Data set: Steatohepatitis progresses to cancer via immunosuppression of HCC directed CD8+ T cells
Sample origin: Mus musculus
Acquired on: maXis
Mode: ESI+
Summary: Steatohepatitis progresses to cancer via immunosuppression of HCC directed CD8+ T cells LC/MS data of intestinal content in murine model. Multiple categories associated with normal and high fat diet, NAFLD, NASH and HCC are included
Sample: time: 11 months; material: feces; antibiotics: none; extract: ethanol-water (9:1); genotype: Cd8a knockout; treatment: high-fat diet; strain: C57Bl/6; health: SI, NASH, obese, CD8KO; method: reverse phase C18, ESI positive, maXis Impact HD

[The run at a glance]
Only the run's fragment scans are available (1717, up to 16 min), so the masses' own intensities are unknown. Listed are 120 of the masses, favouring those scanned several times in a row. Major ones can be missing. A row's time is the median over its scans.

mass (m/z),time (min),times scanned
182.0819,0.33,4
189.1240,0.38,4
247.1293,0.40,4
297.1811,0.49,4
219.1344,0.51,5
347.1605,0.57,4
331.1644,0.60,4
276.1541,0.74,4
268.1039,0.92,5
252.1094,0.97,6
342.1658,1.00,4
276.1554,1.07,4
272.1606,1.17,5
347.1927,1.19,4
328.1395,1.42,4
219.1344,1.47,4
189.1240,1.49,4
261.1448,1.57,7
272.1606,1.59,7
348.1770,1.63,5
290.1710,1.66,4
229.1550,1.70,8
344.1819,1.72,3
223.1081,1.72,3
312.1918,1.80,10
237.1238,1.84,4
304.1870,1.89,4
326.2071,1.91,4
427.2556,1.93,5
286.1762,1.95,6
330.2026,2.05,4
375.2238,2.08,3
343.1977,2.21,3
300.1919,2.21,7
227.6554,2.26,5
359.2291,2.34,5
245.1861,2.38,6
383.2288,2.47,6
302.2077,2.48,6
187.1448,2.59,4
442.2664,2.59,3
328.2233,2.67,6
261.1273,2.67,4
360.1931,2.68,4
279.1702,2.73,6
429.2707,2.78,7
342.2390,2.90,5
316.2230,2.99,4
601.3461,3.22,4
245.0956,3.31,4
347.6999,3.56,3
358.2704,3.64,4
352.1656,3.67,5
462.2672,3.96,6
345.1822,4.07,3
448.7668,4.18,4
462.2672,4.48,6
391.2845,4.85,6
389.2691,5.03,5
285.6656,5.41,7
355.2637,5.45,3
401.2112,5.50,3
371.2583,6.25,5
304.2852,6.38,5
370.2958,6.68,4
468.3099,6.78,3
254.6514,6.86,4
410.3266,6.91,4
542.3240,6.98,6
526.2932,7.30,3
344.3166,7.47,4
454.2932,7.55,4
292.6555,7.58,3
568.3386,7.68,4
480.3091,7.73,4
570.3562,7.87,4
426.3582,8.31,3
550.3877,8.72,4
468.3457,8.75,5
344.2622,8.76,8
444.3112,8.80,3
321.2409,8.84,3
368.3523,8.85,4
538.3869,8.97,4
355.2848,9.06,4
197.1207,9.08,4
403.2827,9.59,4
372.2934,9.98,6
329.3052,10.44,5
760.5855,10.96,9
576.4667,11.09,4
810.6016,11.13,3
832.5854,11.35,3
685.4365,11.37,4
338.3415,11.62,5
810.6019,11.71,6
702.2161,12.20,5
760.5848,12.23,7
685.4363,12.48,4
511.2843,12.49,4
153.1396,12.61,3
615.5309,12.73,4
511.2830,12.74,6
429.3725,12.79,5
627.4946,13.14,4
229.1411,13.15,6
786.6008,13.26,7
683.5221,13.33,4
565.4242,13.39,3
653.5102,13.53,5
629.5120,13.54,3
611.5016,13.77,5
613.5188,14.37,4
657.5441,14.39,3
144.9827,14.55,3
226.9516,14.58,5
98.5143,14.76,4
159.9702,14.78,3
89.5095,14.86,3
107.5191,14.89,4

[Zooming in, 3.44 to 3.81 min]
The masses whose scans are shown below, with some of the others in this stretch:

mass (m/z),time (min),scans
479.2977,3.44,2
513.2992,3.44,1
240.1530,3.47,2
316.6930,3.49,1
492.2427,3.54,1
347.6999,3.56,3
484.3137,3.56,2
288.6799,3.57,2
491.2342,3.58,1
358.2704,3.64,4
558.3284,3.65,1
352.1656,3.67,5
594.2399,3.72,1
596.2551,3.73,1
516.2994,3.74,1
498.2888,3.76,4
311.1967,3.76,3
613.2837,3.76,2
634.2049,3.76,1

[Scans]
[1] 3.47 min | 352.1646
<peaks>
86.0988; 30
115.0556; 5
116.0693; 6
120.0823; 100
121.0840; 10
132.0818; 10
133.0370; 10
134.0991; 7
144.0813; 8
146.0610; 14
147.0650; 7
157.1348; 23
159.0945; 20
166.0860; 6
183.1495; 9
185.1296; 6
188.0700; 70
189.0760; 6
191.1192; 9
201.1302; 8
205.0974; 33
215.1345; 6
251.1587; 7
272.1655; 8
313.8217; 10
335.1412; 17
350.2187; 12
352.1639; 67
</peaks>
By mass alone: 157.1348 C8H17N2O+, 144.0813 C10H10N+, 132.0818 C9H10N+. Formula: undetermined. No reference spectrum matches.

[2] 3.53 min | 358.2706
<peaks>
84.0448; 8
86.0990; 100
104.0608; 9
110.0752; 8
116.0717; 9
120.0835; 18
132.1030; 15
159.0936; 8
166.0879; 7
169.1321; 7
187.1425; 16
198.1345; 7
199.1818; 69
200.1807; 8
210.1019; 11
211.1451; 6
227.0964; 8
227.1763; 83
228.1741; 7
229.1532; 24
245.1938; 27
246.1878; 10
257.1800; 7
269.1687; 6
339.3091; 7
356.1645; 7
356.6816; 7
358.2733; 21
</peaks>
Best ion formula, uncertain: C18H36N3O4+.

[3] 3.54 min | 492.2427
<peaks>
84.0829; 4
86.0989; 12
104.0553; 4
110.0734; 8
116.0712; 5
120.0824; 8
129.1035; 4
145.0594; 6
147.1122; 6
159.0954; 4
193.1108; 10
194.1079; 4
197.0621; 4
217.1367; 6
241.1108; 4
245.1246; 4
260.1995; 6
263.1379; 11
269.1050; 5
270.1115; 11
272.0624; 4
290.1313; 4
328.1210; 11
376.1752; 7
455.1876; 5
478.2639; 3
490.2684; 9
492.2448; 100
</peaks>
By mass alone: 129.1035 C6H13N2O+, 116.0712 C5H10NO2+. Formula: undetermined. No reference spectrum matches.

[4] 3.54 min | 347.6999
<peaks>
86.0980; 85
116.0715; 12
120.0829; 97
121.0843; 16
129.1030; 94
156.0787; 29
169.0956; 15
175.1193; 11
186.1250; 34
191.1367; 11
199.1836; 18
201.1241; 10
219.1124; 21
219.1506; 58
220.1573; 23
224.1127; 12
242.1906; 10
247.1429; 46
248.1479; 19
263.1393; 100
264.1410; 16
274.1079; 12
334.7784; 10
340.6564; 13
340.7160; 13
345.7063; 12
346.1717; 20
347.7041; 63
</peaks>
By mass alone: 129.1030 C6H13N2O+, 116.0715 C5H10NO2+. Formula: undetermined. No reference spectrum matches.

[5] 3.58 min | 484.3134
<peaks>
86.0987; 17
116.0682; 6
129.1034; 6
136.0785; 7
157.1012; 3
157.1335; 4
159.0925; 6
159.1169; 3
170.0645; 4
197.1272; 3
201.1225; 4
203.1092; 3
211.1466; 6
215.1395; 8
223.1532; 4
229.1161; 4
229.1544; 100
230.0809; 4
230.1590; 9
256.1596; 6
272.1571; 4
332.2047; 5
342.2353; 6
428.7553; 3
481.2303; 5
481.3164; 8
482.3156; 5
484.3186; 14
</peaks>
By mass alone: 159.0925 C10H11N2+, 129.1034 C6H13N2O+. Formula: undetermined. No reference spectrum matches.

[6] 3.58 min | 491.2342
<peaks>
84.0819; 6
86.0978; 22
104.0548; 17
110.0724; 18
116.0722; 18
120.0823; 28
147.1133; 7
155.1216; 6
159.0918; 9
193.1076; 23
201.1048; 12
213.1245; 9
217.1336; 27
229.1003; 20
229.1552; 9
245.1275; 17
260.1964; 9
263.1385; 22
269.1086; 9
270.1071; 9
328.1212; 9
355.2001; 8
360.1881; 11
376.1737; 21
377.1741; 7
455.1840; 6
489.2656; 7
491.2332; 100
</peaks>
Best ion formula, uncertain: C24H35N4O5S+. A better scan would help confirm this. Confidence 0.73.
Peak formulas, by exact mass: 491.2332 precursor; 360.1881 C20H28N2O2S+•; 355.2001 C16H27N4O5+ loss of C8H8S; 328.1212 C13H20N4O4S+•; 270.1071 C15H16N3S+; 229.1552 C11H21N2O3+; 217.1336 C13H17N2O+; 213.1245 C10H17N2O3+; 193.1076 C8H17O5+; 159.0918 C10H11N2+; 147.1133 C6H15N2O2+; 120.0823 C8H10N+; 110.0724 C5H8N3+; 86.0978 C5H12N+; 84.0819 C5H10N+

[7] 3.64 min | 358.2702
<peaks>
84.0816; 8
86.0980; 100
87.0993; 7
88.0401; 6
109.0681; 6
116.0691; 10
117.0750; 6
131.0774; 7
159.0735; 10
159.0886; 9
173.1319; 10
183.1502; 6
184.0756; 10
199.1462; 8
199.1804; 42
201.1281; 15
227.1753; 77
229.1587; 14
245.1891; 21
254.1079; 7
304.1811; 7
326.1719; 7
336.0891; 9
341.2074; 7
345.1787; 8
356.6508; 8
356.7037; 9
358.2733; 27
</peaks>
Ion C18H36N3O4+, likely [M+H]+ of C18H35N3O4; structure open.

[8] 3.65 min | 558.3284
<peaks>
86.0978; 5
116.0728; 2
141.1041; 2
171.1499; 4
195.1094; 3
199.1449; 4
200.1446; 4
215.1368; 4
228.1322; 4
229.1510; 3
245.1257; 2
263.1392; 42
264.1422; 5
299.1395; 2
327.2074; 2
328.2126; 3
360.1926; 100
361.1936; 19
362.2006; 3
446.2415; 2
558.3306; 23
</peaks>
[M+H]+ of C29H43N5O6; probably CC(C)C(N)C(=O)NC(C(=O)N1CCCC1C(=O)N1CCCC1C(=O)NC(Cc1ccccc1)C(=O)O)C(C)C or a near isomer. Confidence 0.76. Class: Polypeptides.
Peak formulas, by exact mass: 558.3306 precursor; 360.1926 C19H26N3O4+ loss of C10H18N2O2; 199.1449 C10H19N2O2+; 86.0978 C5H12N+

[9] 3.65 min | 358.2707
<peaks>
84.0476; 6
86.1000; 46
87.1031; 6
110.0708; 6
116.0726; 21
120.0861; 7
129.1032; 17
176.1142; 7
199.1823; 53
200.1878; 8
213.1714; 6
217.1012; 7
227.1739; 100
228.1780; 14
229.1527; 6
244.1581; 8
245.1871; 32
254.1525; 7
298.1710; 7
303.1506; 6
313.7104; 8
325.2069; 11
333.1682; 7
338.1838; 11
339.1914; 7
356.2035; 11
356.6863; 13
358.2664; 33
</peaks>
Best ion formula, uncertain: C18H36N3O4+. A better scan would help confirm this.

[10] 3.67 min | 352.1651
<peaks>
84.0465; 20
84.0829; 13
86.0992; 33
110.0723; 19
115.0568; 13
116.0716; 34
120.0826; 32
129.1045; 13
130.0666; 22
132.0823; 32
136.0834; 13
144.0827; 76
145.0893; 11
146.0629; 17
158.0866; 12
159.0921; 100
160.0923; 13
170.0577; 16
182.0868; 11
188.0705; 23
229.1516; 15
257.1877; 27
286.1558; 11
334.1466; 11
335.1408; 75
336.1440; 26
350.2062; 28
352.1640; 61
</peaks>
Precursor loses NH3 to 335.1408. By mass alone: 159.0921 C10H11N2+, 116.0716 C5H10NO2+. Often a marker: 159.0921 (tryptophan immonium); isomers are possible. Formula: undetermined. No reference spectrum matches.

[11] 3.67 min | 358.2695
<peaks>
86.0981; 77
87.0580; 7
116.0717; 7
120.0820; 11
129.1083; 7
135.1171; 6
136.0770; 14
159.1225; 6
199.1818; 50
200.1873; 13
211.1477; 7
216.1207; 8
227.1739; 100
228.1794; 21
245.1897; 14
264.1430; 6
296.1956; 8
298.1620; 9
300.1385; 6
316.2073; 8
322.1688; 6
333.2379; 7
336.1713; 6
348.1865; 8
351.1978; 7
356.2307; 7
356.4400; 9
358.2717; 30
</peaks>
Best ion formula, uncertain: C18H36N3O4+. A better scan would help confirm this.

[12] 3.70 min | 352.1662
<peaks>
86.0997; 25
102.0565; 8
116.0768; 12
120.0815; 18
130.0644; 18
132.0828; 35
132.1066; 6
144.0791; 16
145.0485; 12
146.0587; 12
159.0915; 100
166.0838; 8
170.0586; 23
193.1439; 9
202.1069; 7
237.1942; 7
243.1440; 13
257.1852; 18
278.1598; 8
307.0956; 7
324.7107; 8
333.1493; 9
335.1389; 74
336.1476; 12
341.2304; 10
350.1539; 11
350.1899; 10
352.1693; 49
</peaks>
Ion formula C20H22N3O3+; adduct and structure open. A better scan would help confirm this.

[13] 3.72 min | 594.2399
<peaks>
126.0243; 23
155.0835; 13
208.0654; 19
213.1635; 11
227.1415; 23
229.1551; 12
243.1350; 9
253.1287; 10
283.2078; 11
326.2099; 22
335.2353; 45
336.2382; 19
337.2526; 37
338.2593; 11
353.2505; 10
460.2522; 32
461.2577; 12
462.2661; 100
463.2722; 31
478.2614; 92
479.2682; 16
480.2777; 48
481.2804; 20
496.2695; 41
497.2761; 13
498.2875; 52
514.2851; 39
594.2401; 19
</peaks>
Best ion formula, uncertain: C26H44NO10S2+. Confidence 0.66. Class: Steroids and steroid derivatives.
Peak formulas, by exact mass: 594.2401 precursor; 514.2851 C26H44NO7S+ loss of SO3; 497.2761 C26H41O9+ loss of H3NOS2; 496.2695 C26H40O9+•; 460.2522 C23H40O7S+•; 353.2505 C24H33O2+; 337.2526 C24H33O+; 283.2078 C20H27O+; 253.1287 C10H21O7+; 208.0654 C7H14NO4S+

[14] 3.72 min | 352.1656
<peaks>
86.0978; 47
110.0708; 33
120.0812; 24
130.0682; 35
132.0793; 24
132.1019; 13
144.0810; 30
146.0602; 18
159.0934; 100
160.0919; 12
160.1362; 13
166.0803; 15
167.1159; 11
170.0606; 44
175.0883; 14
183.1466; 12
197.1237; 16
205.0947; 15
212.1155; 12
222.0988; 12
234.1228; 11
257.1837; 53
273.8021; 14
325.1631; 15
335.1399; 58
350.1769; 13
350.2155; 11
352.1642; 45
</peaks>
Ion formula C20H22N3O3+; adduct and structure open. Some main peaks are unassigned, so the spectrum may be mixed.

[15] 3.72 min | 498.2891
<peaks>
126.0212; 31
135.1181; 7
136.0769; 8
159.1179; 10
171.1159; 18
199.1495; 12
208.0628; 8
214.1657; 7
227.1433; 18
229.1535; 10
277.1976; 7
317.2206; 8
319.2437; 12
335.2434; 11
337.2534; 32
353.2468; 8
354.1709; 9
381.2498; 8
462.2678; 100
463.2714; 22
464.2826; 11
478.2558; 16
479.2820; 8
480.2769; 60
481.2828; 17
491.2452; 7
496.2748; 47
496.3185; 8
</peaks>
Ion formula C26H44NO6S+; adduct and structure open.

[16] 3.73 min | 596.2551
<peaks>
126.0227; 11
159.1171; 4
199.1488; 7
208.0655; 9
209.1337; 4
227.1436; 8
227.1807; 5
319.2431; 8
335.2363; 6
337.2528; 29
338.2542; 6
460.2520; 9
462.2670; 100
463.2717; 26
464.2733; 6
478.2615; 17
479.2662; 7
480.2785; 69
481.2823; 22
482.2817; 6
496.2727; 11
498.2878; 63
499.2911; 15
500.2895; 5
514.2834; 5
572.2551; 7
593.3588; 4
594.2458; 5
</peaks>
Tentatively 3-Sulfocholyltaurine, CC(CCC(=O)NCCS(=O)(=O)O)C1CCC2C3C(O)CC4CC(OS(=O)(=O)O)CCC4(C)C3CC(O)C12C or a related isomer (C26H45NO10S2, [M+H]+). Confidence 0.52. Class: Steroids and steroid derivatives.
Peak formulas, by exact mass: 337.2528 C24H33O+; 319.2431 C24H31+; 227.1807 C17H23+; 227.1436 C16H19O+; 209.1337 C16H17+; 208.0655 C7H14NO4S+; 199.1488 C15H19+; 159.1171 C12H15+; 126.0227 C2H8NO3S+
Chance of each structure for C26H45NO10S2 [M+H]+: 3-Sulfocholyltaurine, CC(CCC(=O)NCCS(=O)(=O)O)C1CCC2C3C(O)CC4CC(OS(=O)(=O)O)CCC4(C)C3CC(O)C12C 32%; CC(CCC(=O)NCCS(=O)(=O)O)C1CCC2C3C(OS(=O)(=O)O)CC4CC(O)CCC4(C)C3CC(O)C12C 7%; CC(CCC(=O)NCCS(=O)(=O)O)C1CCC2C3C(OS(=O)(=O)O)C(O)C4CC(O)CCC4(C)C3CCC12C 3%; other 58%

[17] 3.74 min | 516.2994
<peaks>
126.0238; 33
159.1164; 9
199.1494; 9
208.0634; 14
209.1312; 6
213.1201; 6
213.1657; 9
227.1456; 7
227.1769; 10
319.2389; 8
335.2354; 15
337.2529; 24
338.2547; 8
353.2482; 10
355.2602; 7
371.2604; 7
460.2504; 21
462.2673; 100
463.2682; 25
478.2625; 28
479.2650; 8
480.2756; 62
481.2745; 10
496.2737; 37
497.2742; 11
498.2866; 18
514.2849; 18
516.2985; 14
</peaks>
Ion formula C26H46NO7S+; adduct and structure open. A better scan would help confirm this.

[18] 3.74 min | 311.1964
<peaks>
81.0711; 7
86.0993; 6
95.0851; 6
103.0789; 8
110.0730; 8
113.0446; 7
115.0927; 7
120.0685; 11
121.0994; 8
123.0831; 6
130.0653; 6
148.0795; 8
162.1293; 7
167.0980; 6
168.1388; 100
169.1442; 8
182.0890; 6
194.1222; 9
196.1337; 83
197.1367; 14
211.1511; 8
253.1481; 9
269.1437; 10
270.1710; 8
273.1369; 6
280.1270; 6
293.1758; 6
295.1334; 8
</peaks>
Ion C16H27N2O4+, likely [M+H]+ of C16H26N2O4; structure open. Confidence 0.79. Class: Carboxylic acids and derivatives.
Peak formulas, by exact mass: 270.1710 C14H24NO4+ loss of C2H3N; 196.1337 C11H18NO2+ loss of C5H9NO2; 168.1388 C10H18NO+ loss of C6H9NO3; 162.1293 C11H16N+ loss of C5H11NO4; 130.0653 C9H8N+; 120.0685 C7H8N2+•; 95.0851 C7H11+; 81.0711 C6H9+

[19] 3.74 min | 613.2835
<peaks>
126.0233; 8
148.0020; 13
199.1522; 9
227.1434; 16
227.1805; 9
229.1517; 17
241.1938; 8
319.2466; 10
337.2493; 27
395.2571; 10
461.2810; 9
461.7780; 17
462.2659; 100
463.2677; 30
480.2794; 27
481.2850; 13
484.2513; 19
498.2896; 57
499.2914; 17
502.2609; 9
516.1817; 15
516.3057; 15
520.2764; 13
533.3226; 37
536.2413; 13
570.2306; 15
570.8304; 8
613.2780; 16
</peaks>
Comes out with scan 16, and together they fit one molecule, C26H45NO10S2, as [M+H]+ there and [M+NH4]+ here. That would make the ion C26H49N2O10S2+.
Peak formulas, by exact mass: 613.2780 precursor; 570.2306 C23H42N2O10S2+•; 536.2413 C23H40N2O10S+•; 533.3226 C26H47NO10+•; 520.2764 C25H46NO6S2+ loss of CH3NO4; 516.3057 C25H44N2O9+•; 484.2513 C25H40O7S+•; 337.2493 C19H33N2O3+; 319.2466 C21H35S+; 227.1805 C17H23+; 227.1434 C16H19O+; 199.1522 C12H23S+; 126.0233 C2H8NO3S+
Chance of each structure for C26H45NO10S2 [M+NH4]+: 3-Sulfocholyltaurine, CC(CCC(=O)NCCS(=O)(=O)O)C1CCC2C3C(O)CC4CC(OS(=O)(=O)O)CCC4(C)C3CC(O)C12C 7%; CC(CCC(=O)NCCS(=O)(=O)O)C1CCC2C3C(OS(=O)(=O)O)CC4CC(O)CCC4(C)C3CC(O)C12C 4%; CC(CCC(=O)NCCS(=O)(=O)O)C1CCC2C3C(OS(=O)(=O)O)C(O)C4CC(O)CCC4(C)C3CCC12C 3%; other 86%

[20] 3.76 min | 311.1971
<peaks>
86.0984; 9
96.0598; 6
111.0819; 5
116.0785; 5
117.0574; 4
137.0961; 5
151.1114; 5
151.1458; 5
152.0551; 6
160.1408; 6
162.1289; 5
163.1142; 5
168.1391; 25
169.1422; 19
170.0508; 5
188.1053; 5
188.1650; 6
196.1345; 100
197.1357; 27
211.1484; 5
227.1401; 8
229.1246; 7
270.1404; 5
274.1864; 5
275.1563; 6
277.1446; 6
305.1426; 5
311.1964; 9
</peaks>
Ion C16H27N2O4+, likely [M+H]+ of C16H26N2O4; structure open. Confidence 0.80.
Peak formulas, by exact mass: 311.1964 precursor; 227.1401 C11H19N2O3+ loss of C5H8O; 196.1345 C11H18NO2+ loss of C5H9NO2; 188.1650 C10H22NO2+ loss of C6H5NO2; 168.1391 C10H18NO+ loss of C6H9NO3; 162.1289 C11H16N+ loss of C5H11NO4; 137.0961 C9H13O+ loss of C7H14N2O3; 111.0819 C7H11O+

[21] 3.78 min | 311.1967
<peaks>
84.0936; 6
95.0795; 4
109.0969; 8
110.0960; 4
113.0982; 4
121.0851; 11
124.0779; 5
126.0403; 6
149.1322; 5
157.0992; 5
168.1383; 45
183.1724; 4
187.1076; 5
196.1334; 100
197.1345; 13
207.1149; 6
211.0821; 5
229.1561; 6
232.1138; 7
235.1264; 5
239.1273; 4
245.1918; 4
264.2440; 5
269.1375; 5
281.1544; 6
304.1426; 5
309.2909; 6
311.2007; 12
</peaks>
Ion C16H27N2O4+, likely [M+H]+ of C16H26N2O4; structure open. Confidence 0.78.
Peak formulas, by exact mass: 311.2007 precursor; 229.1561 C11H21N2O3+ loss of C5H6O; 196.1334 C11H18NO2+ loss of C5H9NO2; 168.1383 C10H18NO+ loss of C6H9NO3; 149.1322 C11H17+ loss of C5H10N2O4; 110.0960 C7H12N+

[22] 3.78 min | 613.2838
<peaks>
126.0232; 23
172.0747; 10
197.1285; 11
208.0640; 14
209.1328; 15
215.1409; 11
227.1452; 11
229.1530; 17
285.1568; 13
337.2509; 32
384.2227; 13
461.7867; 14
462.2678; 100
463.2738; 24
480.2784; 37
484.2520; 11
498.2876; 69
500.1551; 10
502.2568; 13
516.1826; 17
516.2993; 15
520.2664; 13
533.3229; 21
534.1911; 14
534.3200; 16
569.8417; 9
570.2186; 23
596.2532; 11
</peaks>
Appears at about the same time as scan 16, and the two masses fit one molecule, C26H45NO10S2, as [M+H]+ there and [M+NH4]+ here. So this ion is probably C26H49N2O10S2+.
Peak formulas, by exact mass: 533.3229 C26H47NO10+•; 520.2664 C24H44N2O6S2+•; 484.2520 C25H40O7S+•; 384.2227 C20H34NO4S+; 337.2509 C19H33N2O3+; 285.1568 C11H25O8+; 215.1409 C10H19N2O3+; 197.1285 C10H17N2O2+; 126.0232 C2H8NO3S+
Chance of each structure for C26H45NO10S2 [M+NH4]+: 3-Sulfocholyltaurine, CC(CCC(=O)NCCS(=O)(=O)O)C1CCC2C3C(O)CC4CC(OS(=O)(=O)O)CCC4(C)C3CC(O)C12C 7%; CC(CCC(=O)NCCS(=O)(=O)O)C1CCC2C3C(OS(=O)(=O)O)CC4CC(O)CCC4(C)C3CC(O)C12C 4%; other 89%

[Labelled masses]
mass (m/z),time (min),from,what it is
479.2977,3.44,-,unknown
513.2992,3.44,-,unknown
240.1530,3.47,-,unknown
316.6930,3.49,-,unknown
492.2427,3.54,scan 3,unknown
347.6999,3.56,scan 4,unknown
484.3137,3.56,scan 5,unknown
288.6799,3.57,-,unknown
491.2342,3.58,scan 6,tentatively C24H35N4O5S+
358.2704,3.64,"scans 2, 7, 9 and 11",probably C18H35N3O4 [M+H]+
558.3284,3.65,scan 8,"likely CC(C)C(N)C(=O)NC(C(=O)N1CCCC1C(=O)N1CCCC1C(=O)NC(Cc1ccccc1)C(=O)O)C(C)C or an isomer, C29H43N5O6 [M+H]+"
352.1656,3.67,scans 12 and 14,probably C20H22N3O3+
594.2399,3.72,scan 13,tentatively C26H44NO10S2+
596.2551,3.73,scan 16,"tentatively 3-Sulfocholyltaurine or an isomer, C26H45NO10S2 [M+H]+"
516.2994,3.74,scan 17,probably C26H46NO7S+
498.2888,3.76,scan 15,probably C26H44NO6S+
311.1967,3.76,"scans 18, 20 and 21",probably C16H26N2O4 [M+H]+
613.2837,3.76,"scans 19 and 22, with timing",probably [M+NH4]+ of the molecule that gives 596.2551 (tentatively 3-Sulfocholyltaurine or an isomer)
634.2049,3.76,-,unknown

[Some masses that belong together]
- At 3.73 min, 2 masses probably come from one molecule, tentatively 3-Sulfocholyltaurine or an isomer (C26H45NO10S2): 596.2551 [M+H]+ and 613.2837 [M+NH4]+.